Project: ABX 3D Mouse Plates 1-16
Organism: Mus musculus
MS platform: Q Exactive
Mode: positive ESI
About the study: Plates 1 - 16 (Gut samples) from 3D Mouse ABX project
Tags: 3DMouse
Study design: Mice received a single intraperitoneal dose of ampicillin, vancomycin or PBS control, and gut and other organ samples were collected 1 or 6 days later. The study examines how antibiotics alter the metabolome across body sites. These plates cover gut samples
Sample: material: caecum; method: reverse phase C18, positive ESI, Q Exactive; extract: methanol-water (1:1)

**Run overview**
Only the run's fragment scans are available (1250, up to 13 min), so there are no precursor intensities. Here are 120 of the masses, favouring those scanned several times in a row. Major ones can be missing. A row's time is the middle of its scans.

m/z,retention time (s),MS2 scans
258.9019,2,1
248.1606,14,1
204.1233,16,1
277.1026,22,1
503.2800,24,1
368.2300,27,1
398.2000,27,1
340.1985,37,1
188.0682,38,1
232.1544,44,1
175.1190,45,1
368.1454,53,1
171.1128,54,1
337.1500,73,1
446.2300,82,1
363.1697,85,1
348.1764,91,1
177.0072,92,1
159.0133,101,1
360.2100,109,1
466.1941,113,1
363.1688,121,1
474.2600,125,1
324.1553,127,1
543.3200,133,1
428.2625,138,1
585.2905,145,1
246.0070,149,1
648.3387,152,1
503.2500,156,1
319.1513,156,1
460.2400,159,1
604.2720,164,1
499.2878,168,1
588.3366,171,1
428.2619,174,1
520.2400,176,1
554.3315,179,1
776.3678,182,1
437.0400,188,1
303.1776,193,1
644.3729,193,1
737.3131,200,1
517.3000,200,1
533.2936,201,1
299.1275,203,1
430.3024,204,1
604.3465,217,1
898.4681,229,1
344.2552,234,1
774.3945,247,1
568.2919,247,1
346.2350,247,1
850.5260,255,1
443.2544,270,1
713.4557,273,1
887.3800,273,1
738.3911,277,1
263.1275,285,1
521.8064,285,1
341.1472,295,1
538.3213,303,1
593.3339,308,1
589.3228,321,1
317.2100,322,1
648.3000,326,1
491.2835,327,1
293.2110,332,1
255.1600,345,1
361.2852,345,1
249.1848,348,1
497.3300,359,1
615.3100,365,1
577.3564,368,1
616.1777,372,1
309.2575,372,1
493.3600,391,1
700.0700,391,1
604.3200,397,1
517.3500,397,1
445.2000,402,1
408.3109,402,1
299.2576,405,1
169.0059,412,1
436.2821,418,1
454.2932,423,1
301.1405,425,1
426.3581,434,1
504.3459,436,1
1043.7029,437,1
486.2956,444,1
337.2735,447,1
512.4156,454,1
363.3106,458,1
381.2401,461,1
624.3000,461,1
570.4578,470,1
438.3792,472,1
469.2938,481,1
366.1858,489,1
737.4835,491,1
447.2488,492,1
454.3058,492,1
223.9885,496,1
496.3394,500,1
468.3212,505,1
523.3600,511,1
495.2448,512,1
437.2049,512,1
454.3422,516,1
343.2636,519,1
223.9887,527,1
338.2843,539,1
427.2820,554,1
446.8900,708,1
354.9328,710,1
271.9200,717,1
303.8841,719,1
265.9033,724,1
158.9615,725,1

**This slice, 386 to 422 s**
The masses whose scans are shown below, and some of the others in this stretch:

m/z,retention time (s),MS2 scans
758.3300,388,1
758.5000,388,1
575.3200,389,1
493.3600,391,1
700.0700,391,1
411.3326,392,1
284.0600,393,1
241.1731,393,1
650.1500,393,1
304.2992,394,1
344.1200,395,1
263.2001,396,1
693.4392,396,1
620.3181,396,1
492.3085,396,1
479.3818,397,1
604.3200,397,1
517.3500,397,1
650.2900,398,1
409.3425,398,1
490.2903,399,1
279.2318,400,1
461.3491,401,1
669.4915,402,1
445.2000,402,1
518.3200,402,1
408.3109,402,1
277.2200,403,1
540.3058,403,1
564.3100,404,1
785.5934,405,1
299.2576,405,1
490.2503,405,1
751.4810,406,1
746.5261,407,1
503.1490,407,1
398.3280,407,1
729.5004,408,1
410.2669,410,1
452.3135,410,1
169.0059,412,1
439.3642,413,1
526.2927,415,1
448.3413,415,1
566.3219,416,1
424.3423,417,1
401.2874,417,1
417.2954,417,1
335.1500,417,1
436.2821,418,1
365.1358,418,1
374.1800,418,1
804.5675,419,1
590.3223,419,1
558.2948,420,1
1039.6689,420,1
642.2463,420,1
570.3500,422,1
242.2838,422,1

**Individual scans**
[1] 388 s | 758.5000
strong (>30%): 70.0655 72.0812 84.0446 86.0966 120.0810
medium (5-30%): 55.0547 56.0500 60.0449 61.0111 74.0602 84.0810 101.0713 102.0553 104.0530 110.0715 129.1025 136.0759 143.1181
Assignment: By mass alone: 143.1181 C7H15N2O+, 136.0759 C8H10NO+, 120.0810 C8H10N+, 110.0715 C5H8N3+, 102.0553 C4H8NO2+, 101.0713 C4H9N2O+, 86.0966 C5H12N+, 84.0810 C5H10N+, 84.0446 C4H6NO+, 74.0602 C3H8NO+, 72.0812 C4H10N+, 70.0655 C4H8N+, 60.0449 C2H6NO+, 56.0500 C3H6N+, 55.0547 C4H7+. Often a marker: 136.0759 (tyrosine immonium), 120.0810 (phenylalanine immonium), 110.0715 (histidine immonium); isomers are possible.

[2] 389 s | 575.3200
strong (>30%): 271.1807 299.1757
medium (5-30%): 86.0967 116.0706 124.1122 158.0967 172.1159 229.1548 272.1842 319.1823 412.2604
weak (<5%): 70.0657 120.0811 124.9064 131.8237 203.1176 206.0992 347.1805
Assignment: By mass alone: 158.0967 C11H12N+, 124.1122 C8H14N+, 116.0706 C5H10NO2+, 86.0967 C5H12N+. Often a marker: 86.0967 (leucine or isoleucine immonium); isomers are possible.

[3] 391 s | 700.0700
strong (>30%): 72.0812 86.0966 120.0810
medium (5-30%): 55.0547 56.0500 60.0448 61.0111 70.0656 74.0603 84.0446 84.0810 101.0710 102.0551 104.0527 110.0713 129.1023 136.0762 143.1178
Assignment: By mass alone: 143.1178 C7H15N2O+, 136.0762 C8H10NO+, 120.0810 C8H10N+, 110.0713 C5H8N3+, 102.0551 C4H8NO2+, 101.0710 C4H9N2O+, 86.0966 C5H12N+, 84.0810 C5H10N+, 84.0446 C4H6NO+, 74.0603 C3H8NO+, 72.0812 C4H10N+, 70.0656 C4H8N+, 60.0448 C2H6NO+, 56.0500 C3H6N+, 55.0547 C4H7+. Often a marker: 136.0762 (tyrosine immonium), 120.0810 (phenylalanine immonium), 110.0713 (histidine immonium); isomers are possible.

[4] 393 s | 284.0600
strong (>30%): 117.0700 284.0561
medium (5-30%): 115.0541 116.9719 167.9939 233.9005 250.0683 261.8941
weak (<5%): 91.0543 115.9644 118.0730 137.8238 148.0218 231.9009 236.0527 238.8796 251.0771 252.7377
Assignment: By mass alone: 117.0700 C9H9+, 115.0541 C9H7+.

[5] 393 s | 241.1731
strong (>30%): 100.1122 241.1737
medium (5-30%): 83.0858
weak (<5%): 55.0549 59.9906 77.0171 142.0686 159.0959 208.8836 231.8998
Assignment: Neutral formula C13H24N2S ([M+H]+); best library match N,N'-Dicyclohexylthiourea, SMILES S=C(NC1CCCCC1)NC1CCCCC1.
Assigned peaks:
  m/z 55.0549 C4H7+
  m/z 59.9906 CH2NS+
  m/z 83.0858 C6H11+ (*C1CCCCC1)
  m/z 100.1122 C6H14N+ (*NC1CCCCC1)
  m/z 142.0686 C7H12NS+ (*C(=S)NC1CCCCC1)
  m/z 159.0959 C7H15N2S+ (*NC(=S)NC1CCCCC1)
  m/z 241.1737 C13H25N2S+ precursor

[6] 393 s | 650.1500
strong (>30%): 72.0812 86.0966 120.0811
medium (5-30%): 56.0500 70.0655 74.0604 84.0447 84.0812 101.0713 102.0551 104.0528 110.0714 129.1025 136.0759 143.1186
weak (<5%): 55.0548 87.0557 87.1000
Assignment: By mass alone: 143.1186 C7H15N2O+, 136.0759 C8H10NO+, 120.0811 C8H10N+, 110.0714 C5H8N3+, 102.0551 C4H8NO2+, 101.0713 C4H9N2O+, 86.0966 C5H12N+, 84.0812 C5H10N+, 84.0447 C4H6NO+, 74.0604 C3H8NO+, 72.0812 C4H10N+, 70.0655 C4H8N+, 56.0500 C3H6N+. Often a marker: 136.0759 (tyrosine immonium), 120.0811 (phenylalanine immonium), 110.0714 (histidine immonium); isomers are possible.

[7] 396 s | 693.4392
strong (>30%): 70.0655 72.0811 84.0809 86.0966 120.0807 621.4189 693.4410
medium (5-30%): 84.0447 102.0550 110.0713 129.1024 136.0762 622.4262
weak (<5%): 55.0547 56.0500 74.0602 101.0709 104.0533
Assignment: By mass alone: 136.0762 C8H10NO+, 120.0807 C8H10N+, 110.0713 C5H8N3+, 102.0550 C4H8NO2+, 86.0966 C5H12N+, 84.0809 C5H10N+, 84.0447 C4H6NO+, 72.0811 C4H10N+, 70.0655 C4H8N+. Often a marker: 136.0762 (tyrosine immonium), 120.0807 (phenylalanine immonium), 110.0713 (histidine immonium); isomers are possible. Candidate ion formulas, none certain: C31H61N6O11+, score 0.12.

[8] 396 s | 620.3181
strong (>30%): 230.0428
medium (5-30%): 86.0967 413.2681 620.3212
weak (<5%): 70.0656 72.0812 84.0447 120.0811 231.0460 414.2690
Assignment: By mass alone: 86.0967 C5H12N+. Candidate ion formulas, none certain: C31H46N3O10+, score 0.21.

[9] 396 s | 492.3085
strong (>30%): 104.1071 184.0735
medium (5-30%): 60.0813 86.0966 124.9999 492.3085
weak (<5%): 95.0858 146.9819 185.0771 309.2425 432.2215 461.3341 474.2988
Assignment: Tentatively the lipid LPC 16:2 (C24H46NO7P, [M+H]+).
Assigned peaks:
  m/z 60.0813 C3H10N+
  m/z 86.0966 C5H12N+
  m/z 104.1071 C5H14NO+
  m/z 124.9999 C2H6O4P+
  m/z 184.0735 C5H15NO4P+
  m/z 492.3085 C24H47NO7P+ precursor

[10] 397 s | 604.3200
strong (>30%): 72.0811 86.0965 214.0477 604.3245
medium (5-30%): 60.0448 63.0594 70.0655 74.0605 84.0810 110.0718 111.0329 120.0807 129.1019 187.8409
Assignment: By mass alone: 120.0807 C8H10N+, 110.0718 C5H8N3+, 86.0965 C5H12N+, 84.0810 C5H10N+, 74.0605 C3H8NO+, 72.0811 C4H10N+, 70.0655 C4H8N+, 60.0448 C2H6NO+. Often a marker: 86.0965 (leucine or isoleucine immonium), 70.0655 (proline immonium); isomers are possible.

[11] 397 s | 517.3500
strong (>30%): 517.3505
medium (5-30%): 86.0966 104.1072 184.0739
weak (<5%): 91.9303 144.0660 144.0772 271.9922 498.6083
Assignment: By mass alone: 144.0772 C5H10N3O2+, 144.0660 C6H10NO3+, 104.1072 C5H14NO+, 86.0966 C5H12N+. Often a marker: 104.1072 (choline); isomers are possible.

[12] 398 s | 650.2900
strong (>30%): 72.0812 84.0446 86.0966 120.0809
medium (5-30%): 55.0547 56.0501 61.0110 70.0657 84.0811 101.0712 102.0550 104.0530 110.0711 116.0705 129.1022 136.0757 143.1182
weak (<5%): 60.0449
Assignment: By mass alone: 143.1182 C7H15N2O+, 136.0757 C8H10NO+, 120.0809 C8H10N+, 116.0705 C5H10NO2+, 110.0711 C5H8N3+, 102.0550 C4H8NO2+, 101.0712 C4H9N2O+, 86.0966 C5H12N+, 84.0811 C5H10N+, 84.0446 C4H6NO+, 72.0812 C4H10N+, 70.0657 C4H8N+, 56.0501 C3H6N+, 55.0547 C4H7+. Often a marker: 136.0757 (tyrosine immonium), 120.0809 (phenylalanine immonium), 110.0711 (histidine immonium); isomers are possible. Candidate ion formulas, none certain: C35H44N3O7S+, score 0.12.

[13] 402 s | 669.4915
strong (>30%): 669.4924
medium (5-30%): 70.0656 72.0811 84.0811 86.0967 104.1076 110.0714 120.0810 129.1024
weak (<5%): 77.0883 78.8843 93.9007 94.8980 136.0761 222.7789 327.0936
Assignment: By mass alone: 136.0761 C8H10NO+, 120.0810 C8H10N+, 110.0714 C5H8N3+, 104.1076 C5H14NO+, 86.0967 C5H12N+, 84.0811 C5H10N+, 72.0811 C4H10N+, 70.0656 C4H8N+. Often a marker: 136.0761 (tyrosine immonium), 120.0810 (phenylalanine immonium), 110.0714 (histidine immonium); isomers are possible. Candidate ion formulas, none certain: C34H65N6O7+, score 0.19.

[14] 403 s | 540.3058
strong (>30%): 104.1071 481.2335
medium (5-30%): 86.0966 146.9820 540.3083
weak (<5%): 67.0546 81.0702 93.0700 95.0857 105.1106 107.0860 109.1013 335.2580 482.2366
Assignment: C26H48NNaO7P+; most likely C26H48NO7P as [M+Na]+. No structure assigned. Class: Glycerophospholipids.
Assigned peaks:
  m/z 86.0966 C5H12N+
  m/z 104.1071 C5H14NO+
  m/z 146.9820 C2H5NaO4P+
  m/z 481.2335 C23H39NaO7P+ loss of C3H9N
  m/z 540.3083 C26H48NNaO7P+ precursor

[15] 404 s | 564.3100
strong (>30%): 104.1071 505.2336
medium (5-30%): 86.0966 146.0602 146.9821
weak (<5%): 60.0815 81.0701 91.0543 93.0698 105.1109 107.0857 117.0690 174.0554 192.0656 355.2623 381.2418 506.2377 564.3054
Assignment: By mass alone: 104.1071 C5H14NO+, 86.0966 C5H12N+. Often a marker: 104.1071 (choline), 86.0966 (leucine or isoleucine immonium); isomers are possible.

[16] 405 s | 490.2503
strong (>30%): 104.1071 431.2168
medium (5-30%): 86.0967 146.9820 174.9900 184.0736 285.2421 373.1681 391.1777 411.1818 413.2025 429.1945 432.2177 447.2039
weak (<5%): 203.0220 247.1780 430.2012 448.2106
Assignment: By mass alone: 104.1071 C5H14NO+, 86.0967 C5H12N+. Often a marker: 104.1071 (choline); isomers are possible.

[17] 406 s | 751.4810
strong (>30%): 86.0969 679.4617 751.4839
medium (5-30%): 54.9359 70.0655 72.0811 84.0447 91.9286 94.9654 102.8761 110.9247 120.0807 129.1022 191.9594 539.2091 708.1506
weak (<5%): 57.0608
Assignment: By mass alone: 120.0807 C8H10N+, 86.0969 C5H12N+, 84.0447 C4H6NO+, 72.0811 C4H10N+, 70.0655 C4H8N+. Often a marker: 120.0807 (phenylalanine immonium), 86.0969 (leucine or isoleucine immonium), 70.0655 (proline immonium); isomers are possible.

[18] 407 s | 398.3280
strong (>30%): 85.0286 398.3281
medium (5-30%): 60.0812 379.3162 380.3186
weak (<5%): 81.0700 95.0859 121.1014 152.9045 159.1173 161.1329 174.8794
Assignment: Ion formula probably C23H44NO4+.
Assigned peaks:
  m/z 60.0812 C3H10N+
  m/z 85.0286 C4H5O2+
  m/z 398.3281 C23H44NO4+ precursor

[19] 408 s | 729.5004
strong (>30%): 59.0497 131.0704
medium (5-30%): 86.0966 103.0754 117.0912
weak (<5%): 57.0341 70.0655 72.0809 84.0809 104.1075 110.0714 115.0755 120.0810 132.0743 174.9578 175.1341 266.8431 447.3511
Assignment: By mass alone: 131.0704 C6H11O3+, 117.0912 C6H13O2+, 103.0754 C5H11O2+, 86.0966 C5H12N+, 59.0497 C3H7O+. Candidate ion formulas, none certain: C37H69N4O10+, score 0.10.

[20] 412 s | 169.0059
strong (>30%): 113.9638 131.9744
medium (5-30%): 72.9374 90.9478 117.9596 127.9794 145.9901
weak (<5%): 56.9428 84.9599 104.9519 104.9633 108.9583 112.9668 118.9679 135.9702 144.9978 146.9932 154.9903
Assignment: Reads as inorganic or metal-containing ion.

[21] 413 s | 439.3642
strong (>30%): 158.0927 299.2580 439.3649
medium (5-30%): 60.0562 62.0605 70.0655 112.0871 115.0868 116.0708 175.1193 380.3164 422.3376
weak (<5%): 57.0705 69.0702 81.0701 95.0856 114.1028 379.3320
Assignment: Tentatively the lipid FA 18:1 amide of arginine (C24H46N4O3, [M+H]+).
Assigned peaks:
  m/z 57.0705 C4H9+
  m/z 62.0605 C2H8NO+
  m/z 69.0702 C5H9+
  m/z 70.0655 C4H8N+
  m/z 81.0701 C6H9+
  m/z 95.0856 C7H11+
  m/z 112.0871 C5H10N3+
  m/z 114.1028 C5H12N3+
  m/z 115.0868 C5H11N2O+
  m/z 116.0708 C5H10NO2+
  m/z 158.0927 C6H12N3O2+
  m/z 175.1193 C6H15N4O2+
  m/z 299.2580 C18H35O3+
  m/z 379.3320 C23H43N2O2+ loss of CH4N2O
  m/z 380.3164 C23H42NO3+ loss of CH5N3
  m/z 422.3376 C24H44N3O3+ loss of NH3
  m/z 439.3649 C24H47N4O3+ precursor

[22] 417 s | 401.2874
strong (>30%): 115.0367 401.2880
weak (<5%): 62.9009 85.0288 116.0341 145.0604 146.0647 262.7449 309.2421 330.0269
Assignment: Candidate ion formulas, none certain: C18H37N6O4+, score 0.57. Top candidate: [M+H]+ of C18H36N6O4. Under C18H37N6O4+: fragment formulas: 145.0604 C5H9N2O3+, 116.0341 C4H6NO3+.

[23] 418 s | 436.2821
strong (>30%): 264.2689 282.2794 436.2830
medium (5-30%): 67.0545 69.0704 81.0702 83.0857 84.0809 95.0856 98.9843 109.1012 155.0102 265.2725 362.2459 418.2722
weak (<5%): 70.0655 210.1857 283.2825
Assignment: Likely the lipid LPE O-16:2 (C21H42NO6P, [M+H]+).
Assigned peaks:
  m/z 67.0545 C5H7+
  m/z 69.0704 C5H9+
  m/z 70.0655 C4H8N+
  m/z 81.0702 C6H9+
  m/z 83.0857 C6H11+
  m/z 84.0809 C5H10N+
  m/z 95.0856 C7H11+
  m/z 98.9843 H4O4P+
  m/z 109.1012 C8H13+
  m/z 155.0102 C3H8O5P+
  m/z 210.1857 C13H24NO+
  m/z 264.2689 C18H34N+
  m/z 282.2794 C18H36NO+
  m/z 362.2459 C18H37NO4P+ loss of C3H6O2
  m/z 418.2722 C21H41NO5P+ loss of H2O
  m/z 436.2830 C21H43NO6P+ precursor

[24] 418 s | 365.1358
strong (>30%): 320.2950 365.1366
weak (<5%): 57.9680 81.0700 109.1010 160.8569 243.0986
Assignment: Ion formula probably C20H22NaO5+.

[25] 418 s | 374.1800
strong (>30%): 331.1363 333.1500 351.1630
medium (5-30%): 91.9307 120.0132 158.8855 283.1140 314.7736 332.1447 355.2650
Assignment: Reads as metal adduct ion.

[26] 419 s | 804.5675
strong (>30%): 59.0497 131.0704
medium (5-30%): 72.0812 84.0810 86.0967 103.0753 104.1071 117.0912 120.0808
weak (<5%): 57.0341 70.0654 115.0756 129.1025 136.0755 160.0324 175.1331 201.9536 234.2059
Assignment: Ion formula probably C39H82NO15+.
Assigned peaks:
  m/z 59.0497 C3H7O+
  m/z 103.0753 C5H11O2+
  m/z 117.0912 C6H13O2+
  m/z 131.0704 C6H11O3+
Possible structures for C39H78O15 [M+NH4]+ (probability):
  CC(O)COC(C)COC(C)COC(C)COC(C)COC(C)COC(C)COC(C)COC(C)COC(C)COC(C)COC(C)COC(C)C(=O)O (in silico) 0.11
  CC(O)COC(C)COC(C)COC(C)COC(C)COC(C)COC(C)COC(C)COC(C)COC(C)COC(C)COC(C)COCCC(=O)O 0.06
  something else 0.83

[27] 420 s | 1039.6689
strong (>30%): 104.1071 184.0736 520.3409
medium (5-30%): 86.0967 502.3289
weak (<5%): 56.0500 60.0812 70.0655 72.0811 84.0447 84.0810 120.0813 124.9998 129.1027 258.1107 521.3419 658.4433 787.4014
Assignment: Ion formula probably C52H101N2O14P2+. Class: Glycerophospholipids.
Assigned peaks:
  m/z 72.0811 C4H10N+
  m/z 86.0967 C5H12N+
  m/z 104.1071 C5H14NO+
  m/z 184.0736 C5H15NO4P+
  m/z 502.3289 C26H49NO6P+

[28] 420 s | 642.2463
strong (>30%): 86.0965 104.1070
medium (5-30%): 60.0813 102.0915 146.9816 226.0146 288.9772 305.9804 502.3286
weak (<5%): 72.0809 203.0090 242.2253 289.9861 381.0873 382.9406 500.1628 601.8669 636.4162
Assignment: By mass alone: 104.1070 C5H14NO+, 102.0915 C5H12NO+, 86.0965 C5H12N+, 60.0813 C3H10N+. Often a marker: 104.1070 (choline), 86.0965 (leucine or isoleucine immonium); isomers are possible.

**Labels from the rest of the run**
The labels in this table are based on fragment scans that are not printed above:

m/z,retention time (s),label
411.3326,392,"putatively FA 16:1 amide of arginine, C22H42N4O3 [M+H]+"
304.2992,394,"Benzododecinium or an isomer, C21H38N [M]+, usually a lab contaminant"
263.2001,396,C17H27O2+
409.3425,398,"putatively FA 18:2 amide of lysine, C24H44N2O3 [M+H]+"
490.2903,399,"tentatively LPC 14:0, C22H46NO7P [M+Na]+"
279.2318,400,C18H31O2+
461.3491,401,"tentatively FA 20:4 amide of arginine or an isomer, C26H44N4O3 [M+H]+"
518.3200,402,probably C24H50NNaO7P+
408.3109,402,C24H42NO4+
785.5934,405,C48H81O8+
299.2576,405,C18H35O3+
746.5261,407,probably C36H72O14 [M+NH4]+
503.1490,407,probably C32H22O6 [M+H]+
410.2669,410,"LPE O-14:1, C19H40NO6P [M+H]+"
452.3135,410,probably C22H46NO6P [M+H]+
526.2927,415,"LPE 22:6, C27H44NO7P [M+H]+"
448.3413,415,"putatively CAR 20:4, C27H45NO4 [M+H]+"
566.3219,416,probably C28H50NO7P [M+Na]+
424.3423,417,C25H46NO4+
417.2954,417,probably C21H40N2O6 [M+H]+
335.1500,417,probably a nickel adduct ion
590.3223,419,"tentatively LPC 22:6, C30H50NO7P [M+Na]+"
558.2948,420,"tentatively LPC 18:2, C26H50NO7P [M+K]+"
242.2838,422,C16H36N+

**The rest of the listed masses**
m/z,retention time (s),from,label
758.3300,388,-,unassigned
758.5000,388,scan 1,unassigned
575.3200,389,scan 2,unassigned
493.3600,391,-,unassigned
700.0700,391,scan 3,unassigned
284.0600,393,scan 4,unassigned
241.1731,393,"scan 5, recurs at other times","putatively N,N'-Dicyclohexylthiourea, C13H24N2S [M+H]+, usually a lab contaminant (perhaps background, or a peak's tail)"
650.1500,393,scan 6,unassigned
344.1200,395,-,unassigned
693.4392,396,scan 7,unassigned
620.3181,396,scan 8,unassigned
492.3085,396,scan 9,"tentatively LPC 16:2, C24H46NO7P [M+H]+"
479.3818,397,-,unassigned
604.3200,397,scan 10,unassigned
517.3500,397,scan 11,unassigned
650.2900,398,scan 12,unassigned
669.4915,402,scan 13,unassigned
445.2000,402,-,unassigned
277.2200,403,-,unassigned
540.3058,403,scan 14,probably C26H48NO7P [M+Na]+
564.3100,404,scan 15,unassigned
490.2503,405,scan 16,unassigned
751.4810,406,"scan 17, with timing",probably [M+Na]+ of the molecule that gives 746.5261 (C36H72O14)
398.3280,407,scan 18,tentatively C23H44NO4+
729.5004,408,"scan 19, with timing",probably [M+H]+ of the molecule that gives 746.5261 (C36H72O14)
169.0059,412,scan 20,probably an inorganic or metal-containing ion
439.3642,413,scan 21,"tentatively FA 18:1 amide of arginine, C24H46N4O3 [M+H]+"
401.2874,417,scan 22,unassigned
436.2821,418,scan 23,"likely LPE O-16:2, C21H42NO6P [M+H]+"
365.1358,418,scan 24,tentatively C20H22NaO5+
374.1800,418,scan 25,probably a metal adduct ion
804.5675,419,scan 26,tentatively C39H82NO15+
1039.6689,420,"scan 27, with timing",probably [2M+H]+ of the molecule that gives 558.2948 (tentatively LPC 18:2)
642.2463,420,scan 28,unassigned
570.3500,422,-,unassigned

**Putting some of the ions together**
- At 407 s, 3 masses probably come from one molecule, C36H72O14: 746.5261 [M+NH4]+, 729.5004 [M+H]+ and 751.4810 [M+Na]+.
- At 420 s, 2 masses probably come from one molecule, tentatively LPC 18:2 (C26H50NO7P): 558.2948 [M+K]+ and 1039.6689 [2M+H]+.